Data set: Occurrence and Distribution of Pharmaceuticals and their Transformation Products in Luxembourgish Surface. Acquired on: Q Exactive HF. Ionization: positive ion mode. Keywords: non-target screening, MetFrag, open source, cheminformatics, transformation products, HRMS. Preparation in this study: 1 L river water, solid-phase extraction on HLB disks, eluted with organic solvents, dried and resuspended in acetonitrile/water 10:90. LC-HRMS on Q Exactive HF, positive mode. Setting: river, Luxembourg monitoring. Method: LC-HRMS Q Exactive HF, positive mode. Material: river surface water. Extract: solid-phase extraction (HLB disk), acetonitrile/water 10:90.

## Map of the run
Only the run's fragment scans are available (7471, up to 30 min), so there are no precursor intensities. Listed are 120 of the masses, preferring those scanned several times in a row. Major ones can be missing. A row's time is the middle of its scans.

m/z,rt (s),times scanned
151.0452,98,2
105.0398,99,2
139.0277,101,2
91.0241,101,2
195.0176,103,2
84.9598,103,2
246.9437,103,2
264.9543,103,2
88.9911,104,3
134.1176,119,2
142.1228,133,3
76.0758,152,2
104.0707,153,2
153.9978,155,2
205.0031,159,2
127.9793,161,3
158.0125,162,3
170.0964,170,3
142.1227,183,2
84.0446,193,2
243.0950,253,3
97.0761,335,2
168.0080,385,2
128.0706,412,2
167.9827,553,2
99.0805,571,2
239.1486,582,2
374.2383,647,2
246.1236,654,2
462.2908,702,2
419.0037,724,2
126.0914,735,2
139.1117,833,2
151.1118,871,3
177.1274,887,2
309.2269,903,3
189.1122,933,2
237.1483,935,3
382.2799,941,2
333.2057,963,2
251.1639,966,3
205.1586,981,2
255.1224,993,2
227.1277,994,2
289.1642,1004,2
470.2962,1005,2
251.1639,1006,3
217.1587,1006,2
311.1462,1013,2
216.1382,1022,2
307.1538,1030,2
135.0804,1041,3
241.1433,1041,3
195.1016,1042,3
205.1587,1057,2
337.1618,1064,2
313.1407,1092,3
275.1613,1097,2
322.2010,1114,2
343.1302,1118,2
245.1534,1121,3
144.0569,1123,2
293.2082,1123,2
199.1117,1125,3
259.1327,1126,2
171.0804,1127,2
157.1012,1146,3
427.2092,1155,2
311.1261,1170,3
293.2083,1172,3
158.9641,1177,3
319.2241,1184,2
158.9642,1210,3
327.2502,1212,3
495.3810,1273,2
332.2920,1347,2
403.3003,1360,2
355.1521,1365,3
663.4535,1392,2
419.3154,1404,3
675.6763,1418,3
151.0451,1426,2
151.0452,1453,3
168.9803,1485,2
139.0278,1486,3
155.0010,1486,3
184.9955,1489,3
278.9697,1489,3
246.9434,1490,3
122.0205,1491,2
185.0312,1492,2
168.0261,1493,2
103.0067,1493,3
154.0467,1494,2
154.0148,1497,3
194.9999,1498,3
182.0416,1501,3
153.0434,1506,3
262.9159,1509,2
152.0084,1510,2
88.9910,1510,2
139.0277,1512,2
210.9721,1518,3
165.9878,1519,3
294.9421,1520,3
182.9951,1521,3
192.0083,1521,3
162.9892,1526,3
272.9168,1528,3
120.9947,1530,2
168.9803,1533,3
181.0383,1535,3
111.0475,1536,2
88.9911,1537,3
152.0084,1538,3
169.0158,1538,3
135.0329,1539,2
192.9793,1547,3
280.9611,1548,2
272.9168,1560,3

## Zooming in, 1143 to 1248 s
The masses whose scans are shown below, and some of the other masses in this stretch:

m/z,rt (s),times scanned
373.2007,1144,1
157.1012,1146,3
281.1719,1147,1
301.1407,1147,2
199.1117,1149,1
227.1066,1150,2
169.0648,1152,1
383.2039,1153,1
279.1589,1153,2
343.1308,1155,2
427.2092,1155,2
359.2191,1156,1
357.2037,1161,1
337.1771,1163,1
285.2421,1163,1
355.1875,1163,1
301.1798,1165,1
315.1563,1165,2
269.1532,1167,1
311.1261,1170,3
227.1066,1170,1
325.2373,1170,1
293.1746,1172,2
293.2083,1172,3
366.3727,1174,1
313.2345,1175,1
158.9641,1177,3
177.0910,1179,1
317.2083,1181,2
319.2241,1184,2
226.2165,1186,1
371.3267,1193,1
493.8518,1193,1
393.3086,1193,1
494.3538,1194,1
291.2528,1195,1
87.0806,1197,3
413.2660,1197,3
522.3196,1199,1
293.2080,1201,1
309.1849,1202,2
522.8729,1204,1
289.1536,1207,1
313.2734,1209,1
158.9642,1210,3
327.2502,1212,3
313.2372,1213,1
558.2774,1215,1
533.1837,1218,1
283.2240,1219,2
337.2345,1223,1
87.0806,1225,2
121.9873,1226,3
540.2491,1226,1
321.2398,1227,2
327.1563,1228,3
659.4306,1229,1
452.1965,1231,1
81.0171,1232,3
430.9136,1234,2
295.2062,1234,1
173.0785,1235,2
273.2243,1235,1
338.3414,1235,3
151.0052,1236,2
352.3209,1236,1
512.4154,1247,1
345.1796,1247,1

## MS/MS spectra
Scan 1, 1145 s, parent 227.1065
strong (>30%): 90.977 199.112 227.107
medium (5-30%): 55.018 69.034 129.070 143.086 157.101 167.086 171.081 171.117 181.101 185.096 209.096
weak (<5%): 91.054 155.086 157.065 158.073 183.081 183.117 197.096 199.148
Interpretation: The ion is C15H15O2+.
Annotated peaks: 55.018: C3H3O+; 69.034: C4H5O+; 129.070: C10H9+; 143.086: C11H11+; 157.065: C11H9O+; 157.101: C12H13+; 167.086: C13H11+; 171.081: C12H11O+; 171.117: C13H15+; 181.101: C14H13+; 183.081: C13H11O+; 185.096: C13H13O+; 199.112: C14H15O+; 209.096: C15H13O+; 227.107: C15H15O2+ (precursor)

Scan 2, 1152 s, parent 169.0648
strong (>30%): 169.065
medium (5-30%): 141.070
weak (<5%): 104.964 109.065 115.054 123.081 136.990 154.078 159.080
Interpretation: The ion is C12H9O+.
Annotated peaks: 115.054: C9H7+; 141.070: C11H9+; 169.065: C12H9O+ (precursor)

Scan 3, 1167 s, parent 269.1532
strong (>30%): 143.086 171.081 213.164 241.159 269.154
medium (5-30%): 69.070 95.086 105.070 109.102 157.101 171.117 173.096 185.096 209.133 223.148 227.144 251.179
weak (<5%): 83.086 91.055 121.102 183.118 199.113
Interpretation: The ion is C18H21O2+.
Annotated peaks: 69.070: C5H9+; 83.086: C6H11+; 91.055: C7H7+; 95.086: C7H11+; 105.070: C8H9+; 109.102: C8H13+; 143.086: C11H11+; 157.101: C12H13+; 171.081: C12H11O+; 171.117: C13H15+; 173.096: C12H13O+; 183.118: C14H15+; 185.096: C13H13O+; 199.113: C14H15O+; 209.133: C16H17+; 213.164: C16H21+; 223.148: C17H19+; 227.144: C16H19O+; 241.159: C17H21O+; 269.154: C18H21O2+ (precursor)

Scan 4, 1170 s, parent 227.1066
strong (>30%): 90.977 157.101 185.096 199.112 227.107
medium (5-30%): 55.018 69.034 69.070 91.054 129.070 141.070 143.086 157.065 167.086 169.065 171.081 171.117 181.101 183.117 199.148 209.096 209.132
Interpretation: The ion is C15H15O2+.
Annotated peaks: 55.018: C3H3O+; 69.034: C4H5O+; 69.070: C5H9+; 91.054: C7H7+; 129.070: C10H9+; 141.070: C11H9+; 143.086: C11H11+; 157.065: C11H9O+; 157.101: C12H13+; 167.086: C13H11+; 169.065: C12H9O+; 171.081: C12H11O+; 171.117: C13H15+; 181.101: C14H13+; 183.117: C14H15+; 185.096: C13H13O+; 199.112: C14H15O+; 209.096: C15H13O+; 227.107: C15H15O2+ (precursor)

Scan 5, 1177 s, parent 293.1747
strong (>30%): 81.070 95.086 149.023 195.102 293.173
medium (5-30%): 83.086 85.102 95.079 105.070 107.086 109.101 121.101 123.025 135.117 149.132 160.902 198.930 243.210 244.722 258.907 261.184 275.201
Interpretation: The ion is C17H25O4+.
Possible structures for C17H24O4 [M+H]+ (probability): CCOC(=O)C(=O)CC(=O)C=CC1C(C)=CCCC1(C)C 0.19; CCOC(=O)C(=O)CC(=O)C=CC1=C(C)CCCC1(C)C 0.05; CC1=CCCC(C)(C)C1C=CC(=O)CC1(C(=O)O)OC1C 0.05; none of these 0.71
Annotated peaks: 81.070: C6H9+; 83.086: C6H11+; 85.102: C6H13+; 95.086: C7H11+; 105.070: C8H9+; 107.086: C8H11+; 109.101: C8H13+; 121.101: C9H13+; 135.117: C10H15+; 149.023: C8H5O3+; 149.132: C11H17+; 195.102: C11H15O3+; 293.173: C17H25O4+ (precursor)

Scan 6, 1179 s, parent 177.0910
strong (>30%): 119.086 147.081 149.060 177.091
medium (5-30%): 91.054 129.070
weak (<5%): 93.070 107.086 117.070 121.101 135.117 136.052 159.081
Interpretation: The ion is C11H13O2+.
Possible structures for C11H14O3 [M+H-H2O]+ (probability): 1-(6-methyl-1,3-benzodioxol-5-yl)propan-2-ol, Cc1cc2c(cc1CC(C)O)OCO2 0.18; 1-(7-methyl-1,3-benzodioxol-5-yl)propan-2-ol, Cc1cc(CC(C)O)cc2c1OCO2 0.04; (6-propyl-1,3-benzodioxol-5-yl)methanol, CCCc1cc2c(cc1CO)OCO2 0.03; none of these 0.75
Annotated peaks: 91.054: C7H7+; 107.086: C8H11+; 119.086: C9H11+; 121.101: C9H13+; 129.070: C10H9+; 147.081: C10H11O+; 149.060: C9H9O2+; 177.091: C11H13O2+ (precursor)

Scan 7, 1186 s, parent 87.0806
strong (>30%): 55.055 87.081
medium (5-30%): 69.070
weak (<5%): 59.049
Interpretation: C5H11O+; most likely C5H10O as [M+H]+. No structure assigned.
Possible structures for C5H10O [M+H]+ (probability): Pentanal, CCCCC=O 0.06; 2-Pentanone, CCCC(C)=O 0.05; Isovaleraldehyde, CC(C)CC=O 0.05; none of these 0.84
Annotated peaks: 55.055: C4H7+; 59.049: C3H7O+; 69.070: C5H9+; 87.081: C5H11O+ (precursor)

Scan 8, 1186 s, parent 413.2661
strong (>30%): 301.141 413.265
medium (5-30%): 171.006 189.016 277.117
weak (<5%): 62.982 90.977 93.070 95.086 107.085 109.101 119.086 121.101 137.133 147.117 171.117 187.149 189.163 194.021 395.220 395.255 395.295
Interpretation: [M+Na]+ of C24H38O4: Diisooctyl phthalate, CC(C)CCCCCOC(=O)c1ccccc1C(=O)OCCCCCC(C)C, or an isomer much like it.
Possible structures for C24H38O4 [M+Na]+ (probability): Diisooctyl phthalate, CC(C)CCCCCOC(=O)c1ccccc1C(=O)OCCCCCC(C)C 0.46; Dioctyl Phthalate, CCCCCCCCOC(=O)c1ccccc1C(=O)OCCCCCCCC 0.18; bis(2,5-dimethylhexyl) benzene-1,2-dicarboxylate, CC(C)CCC(C)COC(=O)c1ccccc1C(=O)OCC(C)CCC(C)C 0.03; none of these 0.33
Annotated peaks: 93.070: C7H9+; 95.086: C7H11+; 107.085: C8H11+; 109.101: C8H13+; 119.086: C9H11+; 121.101: C9H13+; 137.133: C10H17+; 147.117: C11H15+; 171.117: C13H15+; 187.149: C14H19+; 189.016: C8H6NaO4+; 189.163: C14H21+; 301.141: C16H22NaO4+; 395.255: C24H36NaO3+; 413.265: C24H38NaO4+ (precursor)

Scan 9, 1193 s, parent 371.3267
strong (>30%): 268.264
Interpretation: The ion is C21H43N2O3+.
Annotated peaks: 268.264: C17H34NO+

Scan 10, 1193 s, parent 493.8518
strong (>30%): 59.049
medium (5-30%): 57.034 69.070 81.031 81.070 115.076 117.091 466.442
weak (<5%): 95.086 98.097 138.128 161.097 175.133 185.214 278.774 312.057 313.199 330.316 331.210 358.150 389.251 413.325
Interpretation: Fragments with one fitting formula: 117.091 C6H13O2+, 115.076 C6H11O2+, 81.070 C6H9+, 69.070 C5H9+, 59.049 C3H7O+, 57.034 C3H5O+.

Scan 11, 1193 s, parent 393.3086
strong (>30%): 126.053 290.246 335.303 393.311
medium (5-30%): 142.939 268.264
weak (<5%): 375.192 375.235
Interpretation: Likely Myristamidopropyl betaine, CCCCCCCCCCCCCC(=O)NCCC[N+](C)(C)CC(=O)[O-] or a close isomer (C21H42N2O3, [M+Na]+). Likely class: Carboxylic acids and derivatives.
Annotated peaks: 126.053: C4H9NNaO2+; 268.264: C17H34NO+; 290.246: C17H33NNaO+; 335.303: C19H40N2NaO+; 393.311: C21H42N2NaO3+ (precursor)

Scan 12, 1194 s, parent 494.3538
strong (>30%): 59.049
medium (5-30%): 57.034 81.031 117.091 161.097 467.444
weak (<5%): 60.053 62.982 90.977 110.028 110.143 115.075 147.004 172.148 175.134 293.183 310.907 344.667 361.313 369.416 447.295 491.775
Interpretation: Fragments with one fitting formula: 117.091 C6H13O2+, 59.049 C3H7O+, 57.034 C3H5O+.

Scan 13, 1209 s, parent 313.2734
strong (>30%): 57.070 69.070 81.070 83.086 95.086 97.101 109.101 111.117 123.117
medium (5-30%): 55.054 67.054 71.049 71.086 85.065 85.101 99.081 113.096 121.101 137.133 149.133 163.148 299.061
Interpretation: The ion is C19H37O3+. Likely class: Fatty Acyls.
Annotated peaks: 55.054: C4H7+; 57.070: C4H9+; 67.054: C5H7+; 69.070: C5H9+; 71.049: C4H7O+; 71.086: C5H11+; 81.070: C6H9+; 83.086: C6H11+; 85.065: C5H9O+; 85.101: C6H13+; 95.086: C7H11+; 97.101: C7H13+; 99.081: C6H11O+; 109.101: C8H13+; 111.117: C8H15+; 113.096: C7H13O+; 121.101: C9H13+; 123.117: C9H15+; 137.133: C10H17+; 149.133: C11H17+; 163.148: C12H19+

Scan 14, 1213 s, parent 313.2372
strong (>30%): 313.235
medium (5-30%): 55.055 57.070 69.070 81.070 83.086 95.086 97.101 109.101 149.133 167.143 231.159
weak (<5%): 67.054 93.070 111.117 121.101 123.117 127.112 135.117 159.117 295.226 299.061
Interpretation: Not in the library, but it fragments like FA 16:1 offset by +58.0055 = +C2H2O2. 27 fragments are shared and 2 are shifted. That gives C18H32O4 ([M+H]+). Treat the relationship as a lead only.
Annotated peaks: 55.055: C4H7+; 57.070: C4H9+; 67.054: C5H7+; 69.070: C5H9+; 81.070: C6H9+; 83.086: C6H11+; 93.070: C7H9+; 95.086: C7H11+; 97.101: C7H13+; 109.101: C8H13+; 111.117: C8H15+; 121.101: C9H13+; 123.117: C9H15+; 127.112: C8H15O+; 135.117: C10H15+; 149.133: C11H17+; 167.143: C11H19O+; 295.226: C18H31O3+; 313.235: C18H33O4+ (precursor)

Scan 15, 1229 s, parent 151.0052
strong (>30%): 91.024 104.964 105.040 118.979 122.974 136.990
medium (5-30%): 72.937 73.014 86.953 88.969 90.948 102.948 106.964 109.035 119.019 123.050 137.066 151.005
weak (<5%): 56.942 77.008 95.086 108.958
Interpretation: Probably not a sample metabolite as such: iron adduct ion, FeC3H11O3+.

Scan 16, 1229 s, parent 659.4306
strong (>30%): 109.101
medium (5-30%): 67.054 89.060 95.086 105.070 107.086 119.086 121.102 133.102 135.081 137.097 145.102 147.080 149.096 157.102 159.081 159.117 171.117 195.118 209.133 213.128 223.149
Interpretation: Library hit: Fucoxanthin; C42H58O6; [M+H]+; CC(=O)OC1CC(C)(C)C(=C=CC(C)=CC=CC(C)=CC=CC=C(C)C=CC=C(C)C(=O)CC23OC2(C)CC(O)CC3(C)C)C(C)(O)C1. Stereochemistry is not determined.
Annotated peaks: 67.054: C5H7+; 95.086: C7H11+; 105.070: C8H9+; 107.086: C8H11+; 109.101: C8H13+; 119.086: C9H11+; 121.102: C9H13+; 133.102: C10H13+; 135.081: C9H11O+; 137.097: C9H13O+; 145.102: C11H13+; 147.080: C10H11O+; 149.096: C10H13O+; 157.102: C12H13+; 159.081: C11H11O+; 159.117: C12H15+; 171.117: C13H15+; 195.118: C15H15+; 209.133: C16H17+; 213.128: C15H17O+; 223.149: C17H19+

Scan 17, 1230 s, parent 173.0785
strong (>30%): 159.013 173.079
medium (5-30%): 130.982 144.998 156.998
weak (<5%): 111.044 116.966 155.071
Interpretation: Ion formula probably C6H14NaO4+. This ion alone may not settle the call. Some main peaks are unassigned, so the spectrum may be mixed.

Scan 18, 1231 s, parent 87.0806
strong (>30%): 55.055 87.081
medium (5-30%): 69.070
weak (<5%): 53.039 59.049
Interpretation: C5H11O+; most likely C5H10O as [M+H]+. No structure assigned.
Possible structures for C5H10O [M+H]+ (probability): Pentanal, CCCCC=O 0.06; 2-Pentanone, CCCC(C)=O 0.05; Isovaleraldehyde, CC(C)CC=O 0.05; none of these 0.84
Annotated peaks: 55.055: C4H7+; 69.070: C5H9+; 87.081: C5H11O+ (precursor)

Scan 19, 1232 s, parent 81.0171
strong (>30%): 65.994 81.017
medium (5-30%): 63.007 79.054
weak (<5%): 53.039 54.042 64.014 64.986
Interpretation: Precursor loses H2O to 63.007.

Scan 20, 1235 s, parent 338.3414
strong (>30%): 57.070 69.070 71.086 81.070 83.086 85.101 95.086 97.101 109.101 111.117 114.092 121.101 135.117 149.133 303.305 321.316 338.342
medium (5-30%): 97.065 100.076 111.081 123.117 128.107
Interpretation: C22H44NO+; most likely C22H43NO as [M+H]+. No structure assigned. Likely class: Fatty Acyls.
Annotated peaks: 57.070: C4H9+; 69.070: C5H9+; 71.086: C5H11+; 81.070: C6H9+; 83.086: C6H11+; 85.101: C6H13+; 95.086: C7H11+; 97.065: C6H9O+; 97.101: C7H13+; 100.076: C5H10NO+; 109.101: C8H13+; 111.081: C7H11O+; 111.117: C8H15+; 114.092: C6H12NO+; 121.101: C9H13+; 123.117: C9H15+; 128.107: C7H14NO+; 135.117: C10H15+; 149.133: C11H17+; 303.305: C22H39+; 321.316: C22H41O+; 338.342: C22H44NO+ (precursor)

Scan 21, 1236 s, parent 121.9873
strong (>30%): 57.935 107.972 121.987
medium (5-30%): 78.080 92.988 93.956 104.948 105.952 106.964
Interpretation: Reads as inorganic or metal-containing ion.

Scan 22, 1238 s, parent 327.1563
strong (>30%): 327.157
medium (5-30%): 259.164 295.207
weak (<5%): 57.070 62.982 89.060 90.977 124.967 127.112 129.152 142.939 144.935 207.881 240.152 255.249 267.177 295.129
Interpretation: Ion formula probably C18H24NaO4+. This scan alone may not settle the call.

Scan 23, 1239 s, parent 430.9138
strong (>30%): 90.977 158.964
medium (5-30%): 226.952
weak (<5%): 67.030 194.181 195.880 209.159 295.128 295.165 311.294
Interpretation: Reads as salt cluster ion.

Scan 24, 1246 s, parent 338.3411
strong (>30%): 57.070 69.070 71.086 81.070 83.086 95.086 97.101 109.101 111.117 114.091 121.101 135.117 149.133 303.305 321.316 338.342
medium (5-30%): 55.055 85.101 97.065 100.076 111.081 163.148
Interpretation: C22H44NO+; most likely C22H43NO as [M+H]+. No structure assigned. Likely class: Fatty Acyls.
Annotated peaks: 55.055: C4H7+; 57.070: C4H9+; 69.070: C5H9+; 71.086: C5H11+; 81.070: C6H9+; 83.086: C6H11+; 85.101: C6H13+; 95.086: C7H11+; 97.065: C6H9O+; 97.101: C7H13+; 100.076: C5H10NO+; 109.101: C8H13+; 111.081: C7H11O+; 111.117: C8H15+; 114.091: C6H12NO+; 121.101: C9H13+; 135.117: C10H15+; 149.133: C11H17+; 163.148: C12H19+; 303.305: C22H39+; 321.316: C22H41O+; 338.342: C22H44NO+ (precursor)

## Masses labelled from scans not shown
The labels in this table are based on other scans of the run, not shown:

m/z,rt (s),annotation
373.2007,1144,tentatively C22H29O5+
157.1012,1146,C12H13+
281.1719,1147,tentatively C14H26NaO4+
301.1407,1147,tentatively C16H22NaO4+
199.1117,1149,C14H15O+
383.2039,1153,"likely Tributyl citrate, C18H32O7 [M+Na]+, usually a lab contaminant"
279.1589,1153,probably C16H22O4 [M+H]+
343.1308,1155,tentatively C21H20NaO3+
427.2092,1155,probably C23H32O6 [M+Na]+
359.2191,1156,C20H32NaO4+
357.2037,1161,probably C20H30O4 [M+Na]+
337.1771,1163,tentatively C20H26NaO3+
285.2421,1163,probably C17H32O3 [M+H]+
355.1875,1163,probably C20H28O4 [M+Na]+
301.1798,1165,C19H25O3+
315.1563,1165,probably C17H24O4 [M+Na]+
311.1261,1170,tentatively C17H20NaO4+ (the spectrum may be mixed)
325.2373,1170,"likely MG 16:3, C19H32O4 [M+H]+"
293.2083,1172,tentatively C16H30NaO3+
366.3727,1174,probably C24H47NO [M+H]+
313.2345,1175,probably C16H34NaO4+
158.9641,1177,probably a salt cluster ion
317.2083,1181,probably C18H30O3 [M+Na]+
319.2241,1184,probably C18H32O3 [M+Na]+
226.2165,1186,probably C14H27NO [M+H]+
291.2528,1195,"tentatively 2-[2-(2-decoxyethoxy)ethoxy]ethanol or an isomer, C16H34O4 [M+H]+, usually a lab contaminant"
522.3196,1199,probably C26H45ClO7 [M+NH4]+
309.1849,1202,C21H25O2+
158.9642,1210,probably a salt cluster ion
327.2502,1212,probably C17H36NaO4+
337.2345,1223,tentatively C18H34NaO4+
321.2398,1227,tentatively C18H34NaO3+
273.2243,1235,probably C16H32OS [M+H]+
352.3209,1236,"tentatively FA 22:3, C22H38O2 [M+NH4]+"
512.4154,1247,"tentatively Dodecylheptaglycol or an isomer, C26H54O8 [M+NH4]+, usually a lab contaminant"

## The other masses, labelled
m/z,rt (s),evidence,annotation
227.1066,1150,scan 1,C15H15O2+
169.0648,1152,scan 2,C12H9O+
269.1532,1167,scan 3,C18H21O2+
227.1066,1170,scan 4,C15H15O2+
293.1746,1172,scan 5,C17H25O4+
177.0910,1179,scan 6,C11H13O2+
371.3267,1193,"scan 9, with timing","probably [M+H]+ of the molecule that gives 393.3086 (likely Myristamidopropyl betaine or an isomer), usually a lab contaminant"
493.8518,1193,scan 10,unknown
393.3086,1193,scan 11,"likely Myristamidopropyl betaine or an isomer, C21H42N2O3 [M+Na]+, usually a lab contaminant"
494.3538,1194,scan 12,unknown
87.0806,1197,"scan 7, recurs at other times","probably C5H10O [M+H]+ (perhaps background, or a peak's tail)"
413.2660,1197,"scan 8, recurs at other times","Diisooctyl phthalate or an isomer, C24H38O4 [M+Na]+, usually a lab contaminant (perhaps background, or a peak's tail)"
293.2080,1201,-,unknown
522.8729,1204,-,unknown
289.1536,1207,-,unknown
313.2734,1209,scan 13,C19H37O3+
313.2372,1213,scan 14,probably C18H32O4 [M+H]+
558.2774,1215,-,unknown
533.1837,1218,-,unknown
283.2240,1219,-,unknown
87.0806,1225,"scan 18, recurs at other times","probably C5H10O [M+H]+ (perhaps background, or a peak's tail)"
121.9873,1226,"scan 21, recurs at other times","probably an inorganic or metal-containing ion (perhaps background, or a peak's tail)"
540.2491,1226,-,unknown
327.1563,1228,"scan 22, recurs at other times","tentatively C18H24NaO4+ (perhaps background, or a peak's tail)"
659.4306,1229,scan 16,"putatively Fucoxanthin, C42H58O6 [M+H]+"
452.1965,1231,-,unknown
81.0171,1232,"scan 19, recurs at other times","unknown (perhaps background, or a peak's tail)"
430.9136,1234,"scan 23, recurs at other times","probably a salt cluster ion (perhaps background, or a peak's tail)"
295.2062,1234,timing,probably [M+Na]+ of the molecule that gives 273.2243 (C16H32OS)
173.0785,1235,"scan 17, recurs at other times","tentatively C6H14NaO4+ (the spectrum may be mixed) (perhaps background, or a peak's tail)"
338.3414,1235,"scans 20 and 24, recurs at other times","probably C22H43NO [M+H]+ (perhaps background, or a peak's tail)"
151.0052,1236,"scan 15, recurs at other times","probably an iron adduct ion (perhaps background, or a peak's tail)"
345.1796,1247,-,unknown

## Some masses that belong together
- At 1193 s, 2 masses probably come from one molecule, likely Myristamidopropyl betaine or an isomer (C21H42N2O3), usually a lab contaminant: 393.3086 [M+Na]+ and 371.3267 [M+H]+.
- At 1235 s, 2 masses probably come from one molecule, C16H32OS: 273.2243 [M+H]+ and 295.2062 [M+Na]+.